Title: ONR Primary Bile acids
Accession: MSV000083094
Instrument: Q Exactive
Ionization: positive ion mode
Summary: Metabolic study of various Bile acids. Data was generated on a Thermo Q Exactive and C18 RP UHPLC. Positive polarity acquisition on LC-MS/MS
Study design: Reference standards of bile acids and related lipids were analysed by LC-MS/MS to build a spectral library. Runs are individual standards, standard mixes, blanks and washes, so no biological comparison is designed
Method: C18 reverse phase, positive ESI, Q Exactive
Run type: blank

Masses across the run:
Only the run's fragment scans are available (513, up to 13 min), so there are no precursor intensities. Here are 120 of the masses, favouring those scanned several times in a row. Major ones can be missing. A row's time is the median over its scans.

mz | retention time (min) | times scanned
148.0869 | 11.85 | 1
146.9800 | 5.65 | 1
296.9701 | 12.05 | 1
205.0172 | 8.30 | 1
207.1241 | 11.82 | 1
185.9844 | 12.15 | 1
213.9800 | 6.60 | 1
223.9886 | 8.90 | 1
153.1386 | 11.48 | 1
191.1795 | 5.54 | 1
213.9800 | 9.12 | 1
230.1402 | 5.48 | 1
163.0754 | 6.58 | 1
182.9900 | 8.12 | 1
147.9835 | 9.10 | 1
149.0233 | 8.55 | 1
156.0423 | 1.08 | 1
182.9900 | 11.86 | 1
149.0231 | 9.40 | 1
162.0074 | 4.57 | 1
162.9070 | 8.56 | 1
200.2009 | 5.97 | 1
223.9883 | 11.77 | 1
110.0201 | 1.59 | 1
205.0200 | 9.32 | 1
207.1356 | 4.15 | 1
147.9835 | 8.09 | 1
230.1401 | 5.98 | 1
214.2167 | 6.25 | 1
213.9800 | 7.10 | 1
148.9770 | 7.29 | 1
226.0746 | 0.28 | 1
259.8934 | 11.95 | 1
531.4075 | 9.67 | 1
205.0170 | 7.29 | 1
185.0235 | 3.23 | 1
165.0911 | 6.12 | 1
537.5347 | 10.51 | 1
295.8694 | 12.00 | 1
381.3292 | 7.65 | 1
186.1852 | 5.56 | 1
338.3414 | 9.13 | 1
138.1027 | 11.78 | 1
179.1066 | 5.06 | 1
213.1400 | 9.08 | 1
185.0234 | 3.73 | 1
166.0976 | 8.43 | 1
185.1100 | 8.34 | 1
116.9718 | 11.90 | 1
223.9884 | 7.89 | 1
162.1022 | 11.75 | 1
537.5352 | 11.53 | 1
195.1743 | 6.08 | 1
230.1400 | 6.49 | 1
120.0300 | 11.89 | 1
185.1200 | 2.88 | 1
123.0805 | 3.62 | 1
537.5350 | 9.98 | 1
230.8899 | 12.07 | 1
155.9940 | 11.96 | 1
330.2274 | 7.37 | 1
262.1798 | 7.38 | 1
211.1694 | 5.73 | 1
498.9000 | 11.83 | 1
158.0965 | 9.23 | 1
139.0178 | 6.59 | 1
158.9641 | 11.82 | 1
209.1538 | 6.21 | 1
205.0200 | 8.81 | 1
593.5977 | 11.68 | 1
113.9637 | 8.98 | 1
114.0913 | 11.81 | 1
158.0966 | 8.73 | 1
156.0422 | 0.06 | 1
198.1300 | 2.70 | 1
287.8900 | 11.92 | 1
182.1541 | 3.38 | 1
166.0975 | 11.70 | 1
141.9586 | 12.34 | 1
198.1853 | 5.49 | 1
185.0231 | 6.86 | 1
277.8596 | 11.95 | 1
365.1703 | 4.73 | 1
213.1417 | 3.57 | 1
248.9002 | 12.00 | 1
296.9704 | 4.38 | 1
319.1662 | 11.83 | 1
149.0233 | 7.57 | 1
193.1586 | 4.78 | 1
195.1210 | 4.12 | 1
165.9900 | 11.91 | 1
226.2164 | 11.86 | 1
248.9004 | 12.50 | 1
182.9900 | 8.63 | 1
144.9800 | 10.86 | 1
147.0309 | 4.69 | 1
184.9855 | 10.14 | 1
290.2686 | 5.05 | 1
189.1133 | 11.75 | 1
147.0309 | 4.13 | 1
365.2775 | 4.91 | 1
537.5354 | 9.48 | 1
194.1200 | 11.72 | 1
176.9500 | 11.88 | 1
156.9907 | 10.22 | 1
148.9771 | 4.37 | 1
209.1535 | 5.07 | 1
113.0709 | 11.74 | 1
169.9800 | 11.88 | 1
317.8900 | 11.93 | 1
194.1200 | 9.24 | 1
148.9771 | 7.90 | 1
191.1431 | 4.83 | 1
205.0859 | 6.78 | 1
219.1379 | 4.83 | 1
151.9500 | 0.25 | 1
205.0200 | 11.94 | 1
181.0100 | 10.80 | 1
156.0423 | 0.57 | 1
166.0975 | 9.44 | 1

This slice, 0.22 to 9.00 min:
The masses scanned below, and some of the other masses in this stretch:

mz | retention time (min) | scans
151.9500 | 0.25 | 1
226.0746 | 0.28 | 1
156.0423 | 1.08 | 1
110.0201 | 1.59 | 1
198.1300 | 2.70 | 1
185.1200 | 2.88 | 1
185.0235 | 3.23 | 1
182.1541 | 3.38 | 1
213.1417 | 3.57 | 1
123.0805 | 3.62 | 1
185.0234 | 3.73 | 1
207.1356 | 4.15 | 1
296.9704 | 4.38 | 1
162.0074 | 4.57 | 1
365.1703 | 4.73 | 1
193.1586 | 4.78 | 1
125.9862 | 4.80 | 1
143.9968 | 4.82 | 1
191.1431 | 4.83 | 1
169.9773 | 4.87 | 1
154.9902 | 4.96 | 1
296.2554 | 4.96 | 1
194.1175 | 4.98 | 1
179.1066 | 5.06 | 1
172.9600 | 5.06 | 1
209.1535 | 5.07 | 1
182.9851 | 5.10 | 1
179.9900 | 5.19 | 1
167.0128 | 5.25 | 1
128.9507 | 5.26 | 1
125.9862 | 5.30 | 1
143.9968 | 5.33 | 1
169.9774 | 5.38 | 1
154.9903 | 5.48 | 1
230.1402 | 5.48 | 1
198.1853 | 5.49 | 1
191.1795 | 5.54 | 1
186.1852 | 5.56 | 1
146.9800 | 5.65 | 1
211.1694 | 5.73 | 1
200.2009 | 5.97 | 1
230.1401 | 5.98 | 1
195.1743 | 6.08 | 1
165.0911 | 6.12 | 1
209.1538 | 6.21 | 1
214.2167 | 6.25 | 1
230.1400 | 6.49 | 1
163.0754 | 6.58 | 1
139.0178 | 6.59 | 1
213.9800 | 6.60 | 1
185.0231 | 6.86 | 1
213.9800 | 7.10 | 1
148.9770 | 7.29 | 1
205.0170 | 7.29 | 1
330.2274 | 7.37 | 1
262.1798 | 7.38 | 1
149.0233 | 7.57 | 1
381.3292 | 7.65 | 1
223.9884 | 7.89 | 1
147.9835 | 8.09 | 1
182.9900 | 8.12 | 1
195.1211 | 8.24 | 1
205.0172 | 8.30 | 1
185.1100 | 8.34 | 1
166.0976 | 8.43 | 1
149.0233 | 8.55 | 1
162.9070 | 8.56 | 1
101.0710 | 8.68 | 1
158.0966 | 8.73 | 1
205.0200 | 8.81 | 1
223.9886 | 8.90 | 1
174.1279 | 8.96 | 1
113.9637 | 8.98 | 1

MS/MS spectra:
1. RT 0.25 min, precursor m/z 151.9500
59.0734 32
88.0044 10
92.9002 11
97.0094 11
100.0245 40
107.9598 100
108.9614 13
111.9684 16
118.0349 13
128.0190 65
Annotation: Reads as inorganic or metal-containing ion. A better scan would help confirm this.

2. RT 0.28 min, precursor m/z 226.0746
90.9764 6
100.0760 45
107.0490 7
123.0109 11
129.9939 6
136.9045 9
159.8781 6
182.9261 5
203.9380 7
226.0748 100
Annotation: Tentative formulas, best first: C7H16NO5S+ 0.28. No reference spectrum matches.

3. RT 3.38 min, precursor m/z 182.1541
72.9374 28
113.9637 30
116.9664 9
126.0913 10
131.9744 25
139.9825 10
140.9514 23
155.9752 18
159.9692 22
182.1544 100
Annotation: Losses from the precursor: C4H8 to 126.0913. Best ion formula, uncertain: C11H20NO+. This ion alone may not settle the call. Much of the strong signal is not assigned to this ion.

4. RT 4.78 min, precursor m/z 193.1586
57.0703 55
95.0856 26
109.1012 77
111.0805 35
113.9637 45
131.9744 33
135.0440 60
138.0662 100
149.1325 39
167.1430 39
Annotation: Ion formula C13H21O+; adduct and structure open. A better scan would help confirm this.

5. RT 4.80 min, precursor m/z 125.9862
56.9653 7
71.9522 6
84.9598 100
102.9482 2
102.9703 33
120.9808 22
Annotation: Likely calcium adduct ion: CaC3H4NO2+.

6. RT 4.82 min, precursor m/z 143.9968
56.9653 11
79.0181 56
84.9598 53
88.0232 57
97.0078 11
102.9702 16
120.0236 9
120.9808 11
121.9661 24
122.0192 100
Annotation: No formula scored well. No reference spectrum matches.

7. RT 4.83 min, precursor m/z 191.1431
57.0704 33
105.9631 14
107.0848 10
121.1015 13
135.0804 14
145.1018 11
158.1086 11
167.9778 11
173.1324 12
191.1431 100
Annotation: Losses from the precursor: H2O to 173.1324, C2H6O to 145.1018, C4H8 to 135.0804. C13H19O+; most likely C13H18O as [M+H]+. No structure assigned.

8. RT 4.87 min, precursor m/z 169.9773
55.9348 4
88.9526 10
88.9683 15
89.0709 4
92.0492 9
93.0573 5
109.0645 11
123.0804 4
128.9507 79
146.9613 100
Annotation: Reads as inorganic or metal-containing ion.

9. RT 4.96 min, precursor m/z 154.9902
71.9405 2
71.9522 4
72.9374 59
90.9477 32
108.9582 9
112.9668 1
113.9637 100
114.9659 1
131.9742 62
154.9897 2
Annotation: Reads as inorganic or metal-containing ion.

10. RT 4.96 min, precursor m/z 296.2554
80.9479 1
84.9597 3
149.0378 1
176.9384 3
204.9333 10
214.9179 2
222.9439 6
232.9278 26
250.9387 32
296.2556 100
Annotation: Reads as inorganic or metal-containing ion.

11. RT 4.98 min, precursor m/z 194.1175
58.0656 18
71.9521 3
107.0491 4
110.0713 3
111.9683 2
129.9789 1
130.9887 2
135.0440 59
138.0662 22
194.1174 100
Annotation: Losses from the precursor: C3H9N to 135.0440. C11H16NO2+; most likely C11H15NO2 as [M+H]+. No structure assigned. A better scan would help confirm this.

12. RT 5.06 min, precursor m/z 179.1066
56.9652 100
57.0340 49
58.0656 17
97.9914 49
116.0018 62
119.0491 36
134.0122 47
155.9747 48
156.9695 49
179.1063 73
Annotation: Best ion formula, uncertain: C11H15O2+. A better scan would help confirm this. Much of the strong signal is not assigned to this ion.

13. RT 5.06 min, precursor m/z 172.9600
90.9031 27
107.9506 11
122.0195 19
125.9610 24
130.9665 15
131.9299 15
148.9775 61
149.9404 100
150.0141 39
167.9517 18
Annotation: Reads as inorganic or metal-containing ion.

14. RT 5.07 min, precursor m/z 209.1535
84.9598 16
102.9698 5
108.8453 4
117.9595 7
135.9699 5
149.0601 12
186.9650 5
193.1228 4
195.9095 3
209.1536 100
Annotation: Best ion formula, uncertain: C13H21O2+.

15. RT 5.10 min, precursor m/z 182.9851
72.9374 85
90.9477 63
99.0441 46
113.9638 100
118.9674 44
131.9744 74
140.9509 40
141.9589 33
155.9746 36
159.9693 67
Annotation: Reads as inorganic or metal-containing ion.

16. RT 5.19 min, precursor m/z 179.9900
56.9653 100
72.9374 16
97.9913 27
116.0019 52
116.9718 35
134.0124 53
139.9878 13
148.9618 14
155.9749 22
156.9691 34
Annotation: Reads as inorganic or metal-containing ion.

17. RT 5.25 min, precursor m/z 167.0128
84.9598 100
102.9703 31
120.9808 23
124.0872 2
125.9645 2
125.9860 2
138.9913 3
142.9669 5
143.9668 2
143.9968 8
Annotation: Reads as inorganic or metal-containing ion.

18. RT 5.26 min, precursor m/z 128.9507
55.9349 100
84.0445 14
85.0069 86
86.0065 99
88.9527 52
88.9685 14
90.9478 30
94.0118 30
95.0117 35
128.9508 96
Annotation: Reads as inorganic or metal-containing ion.

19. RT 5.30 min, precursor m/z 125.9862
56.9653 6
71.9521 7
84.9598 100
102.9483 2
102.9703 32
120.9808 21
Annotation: Likely calcium adduct ion: CaC3H4NO2+.

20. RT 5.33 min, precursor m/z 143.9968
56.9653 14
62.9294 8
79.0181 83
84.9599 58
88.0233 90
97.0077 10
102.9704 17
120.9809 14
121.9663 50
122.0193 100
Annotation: No formula scored well. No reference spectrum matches.

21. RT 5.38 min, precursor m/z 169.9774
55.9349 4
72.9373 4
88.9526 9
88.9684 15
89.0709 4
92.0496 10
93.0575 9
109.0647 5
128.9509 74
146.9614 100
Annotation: Reads as inorganic or metal-containing ion.

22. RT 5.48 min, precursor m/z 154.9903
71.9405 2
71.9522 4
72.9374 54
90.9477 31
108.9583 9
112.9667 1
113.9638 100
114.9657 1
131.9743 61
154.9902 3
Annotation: Reads as inorganic or metal-containing ion.

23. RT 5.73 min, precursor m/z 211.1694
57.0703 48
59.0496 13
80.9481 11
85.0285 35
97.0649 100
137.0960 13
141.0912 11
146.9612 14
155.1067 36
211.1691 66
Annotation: Losses from the precursor: C4H8 to 155.1067. C13H23O2+; most likely C13H22O2 as [M+H]+. No structure assigned. Class: Organooxygen compounds.

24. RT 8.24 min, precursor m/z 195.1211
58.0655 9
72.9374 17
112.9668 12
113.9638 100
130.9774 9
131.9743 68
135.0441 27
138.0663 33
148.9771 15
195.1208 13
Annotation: Best ion formula, uncertain: C11H16NO2+. The selected precursor is its M+1 isotope peak.

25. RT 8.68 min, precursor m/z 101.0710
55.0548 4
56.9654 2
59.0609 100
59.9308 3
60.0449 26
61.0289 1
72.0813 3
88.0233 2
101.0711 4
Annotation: Losses from the precursor: C2H2O to 59.0609. C4H9N2O+; most likely C4H8N2O as [M+H]+. No structure assigned.
Structure candidates for C4H8N2O [M+H]+, most likely first:
  N-(1-aminoethenyl)acetamide, C=C(N)NC(C)=O, p=19%
  N-(methyliminomethyl)acetamide, CN=CNC(C)=O, p=7%
  other, p=74%

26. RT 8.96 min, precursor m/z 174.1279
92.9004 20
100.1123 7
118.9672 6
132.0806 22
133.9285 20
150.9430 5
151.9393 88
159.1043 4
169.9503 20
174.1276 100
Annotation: Losses from the precursor: C3H6 to 132.0806. Ion formula C12H16N+; adduct and structure open. A better scan would help confirm this. Much of the strong signal is not assigned to this ion.

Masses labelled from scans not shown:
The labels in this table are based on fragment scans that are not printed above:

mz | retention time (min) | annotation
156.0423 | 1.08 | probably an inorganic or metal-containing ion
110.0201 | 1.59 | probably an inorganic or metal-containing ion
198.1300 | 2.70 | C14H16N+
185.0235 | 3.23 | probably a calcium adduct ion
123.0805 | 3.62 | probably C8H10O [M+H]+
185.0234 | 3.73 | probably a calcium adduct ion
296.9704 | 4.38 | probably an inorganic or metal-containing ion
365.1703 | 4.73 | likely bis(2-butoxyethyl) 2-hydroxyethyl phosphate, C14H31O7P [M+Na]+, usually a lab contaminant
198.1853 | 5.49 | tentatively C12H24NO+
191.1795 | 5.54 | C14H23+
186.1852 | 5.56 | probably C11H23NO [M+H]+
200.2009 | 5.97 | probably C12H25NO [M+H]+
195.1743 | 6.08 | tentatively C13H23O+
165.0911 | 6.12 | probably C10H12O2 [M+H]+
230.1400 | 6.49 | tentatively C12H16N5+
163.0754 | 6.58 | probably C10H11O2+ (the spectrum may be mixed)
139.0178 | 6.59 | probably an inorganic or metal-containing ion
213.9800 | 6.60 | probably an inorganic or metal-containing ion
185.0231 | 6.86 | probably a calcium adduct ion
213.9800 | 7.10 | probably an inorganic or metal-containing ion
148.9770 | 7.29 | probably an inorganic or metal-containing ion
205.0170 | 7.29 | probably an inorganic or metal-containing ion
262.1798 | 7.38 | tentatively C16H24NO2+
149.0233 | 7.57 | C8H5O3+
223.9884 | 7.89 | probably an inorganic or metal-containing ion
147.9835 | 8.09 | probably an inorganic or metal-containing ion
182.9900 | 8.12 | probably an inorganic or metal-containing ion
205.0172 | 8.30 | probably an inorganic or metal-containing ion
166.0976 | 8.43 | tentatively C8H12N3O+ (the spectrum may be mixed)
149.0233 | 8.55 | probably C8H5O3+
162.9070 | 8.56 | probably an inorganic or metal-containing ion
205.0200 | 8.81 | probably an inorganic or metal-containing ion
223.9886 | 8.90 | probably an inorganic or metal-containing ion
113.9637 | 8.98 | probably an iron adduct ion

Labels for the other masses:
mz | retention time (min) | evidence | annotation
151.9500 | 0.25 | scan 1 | probably an inorganic or metal-containing ion
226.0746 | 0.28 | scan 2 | unlabelled
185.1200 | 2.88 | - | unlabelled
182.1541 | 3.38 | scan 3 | tentatively C11H20NO+ (the spectrum may be mixed)
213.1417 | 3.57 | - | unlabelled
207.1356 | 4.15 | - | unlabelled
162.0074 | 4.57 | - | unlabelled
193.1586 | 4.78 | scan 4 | probably C13H21O+
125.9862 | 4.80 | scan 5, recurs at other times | probably a calcium adduct ion (perhaps background, or a peak's tail)
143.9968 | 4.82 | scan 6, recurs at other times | unlabelled (perhaps background, or a peak's tail)
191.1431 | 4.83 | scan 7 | probably C13H18O [M+H]+
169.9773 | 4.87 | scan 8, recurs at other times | probably an inorganic or metal-containing ion (perhaps background, or a peak's tail)
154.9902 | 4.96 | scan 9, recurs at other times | probably an inorganic or metal-containing ion (perhaps background, or a peak's tail)
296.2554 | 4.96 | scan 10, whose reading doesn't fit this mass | unlabelled
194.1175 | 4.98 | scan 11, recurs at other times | probably C11H15NO2 [M+H]+ (perhaps background, or a peak's tail)
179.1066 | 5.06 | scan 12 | tentatively C11H15O2+ (the spectrum may be mixed)
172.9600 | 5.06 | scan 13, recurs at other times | probably an inorganic or metal-containing ion (perhaps background, or a peak's tail)
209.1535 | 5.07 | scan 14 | tentatively C13H21O2+
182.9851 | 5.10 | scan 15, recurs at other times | probably an inorganic or metal-containing ion (perhaps background, or a peak's tail)
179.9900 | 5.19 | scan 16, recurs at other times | probably an inorganic or metal-containing ion (perhaps background, or a peak's tail)
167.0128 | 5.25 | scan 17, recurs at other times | probably an inorganic or metal-containing ion (perhaps background, or a peak's tail)
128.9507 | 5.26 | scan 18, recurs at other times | probably an inorganic or metal-containing ion (perhaps background, or a peak's tail)
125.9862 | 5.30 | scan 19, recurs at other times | probably a calcium adduct ion (perhaps background, or a peak's tail)
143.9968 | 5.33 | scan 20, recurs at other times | unlabelled (perhaps background, or a peak's tail)
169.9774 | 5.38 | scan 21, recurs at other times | probably an inorganic or metal-containing ion (perhaps background, or a peak's tail)
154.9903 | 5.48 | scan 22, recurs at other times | probably an inorganic or metal-containing ion (perhaps background, or a peak's tail)
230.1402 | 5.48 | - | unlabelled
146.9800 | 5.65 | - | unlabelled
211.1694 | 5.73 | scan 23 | probably C13H22O2 [M+H]+
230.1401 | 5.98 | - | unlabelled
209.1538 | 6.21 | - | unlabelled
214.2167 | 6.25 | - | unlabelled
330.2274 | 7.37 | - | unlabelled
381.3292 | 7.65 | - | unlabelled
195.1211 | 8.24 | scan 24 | perhaps an isotope peak of C11H16NO2+
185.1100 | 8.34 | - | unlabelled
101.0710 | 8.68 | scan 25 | probably C4H8N2O [M+H]+
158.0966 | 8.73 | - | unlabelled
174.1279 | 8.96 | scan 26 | probably C12H16N+ (the spectrum may be mixed)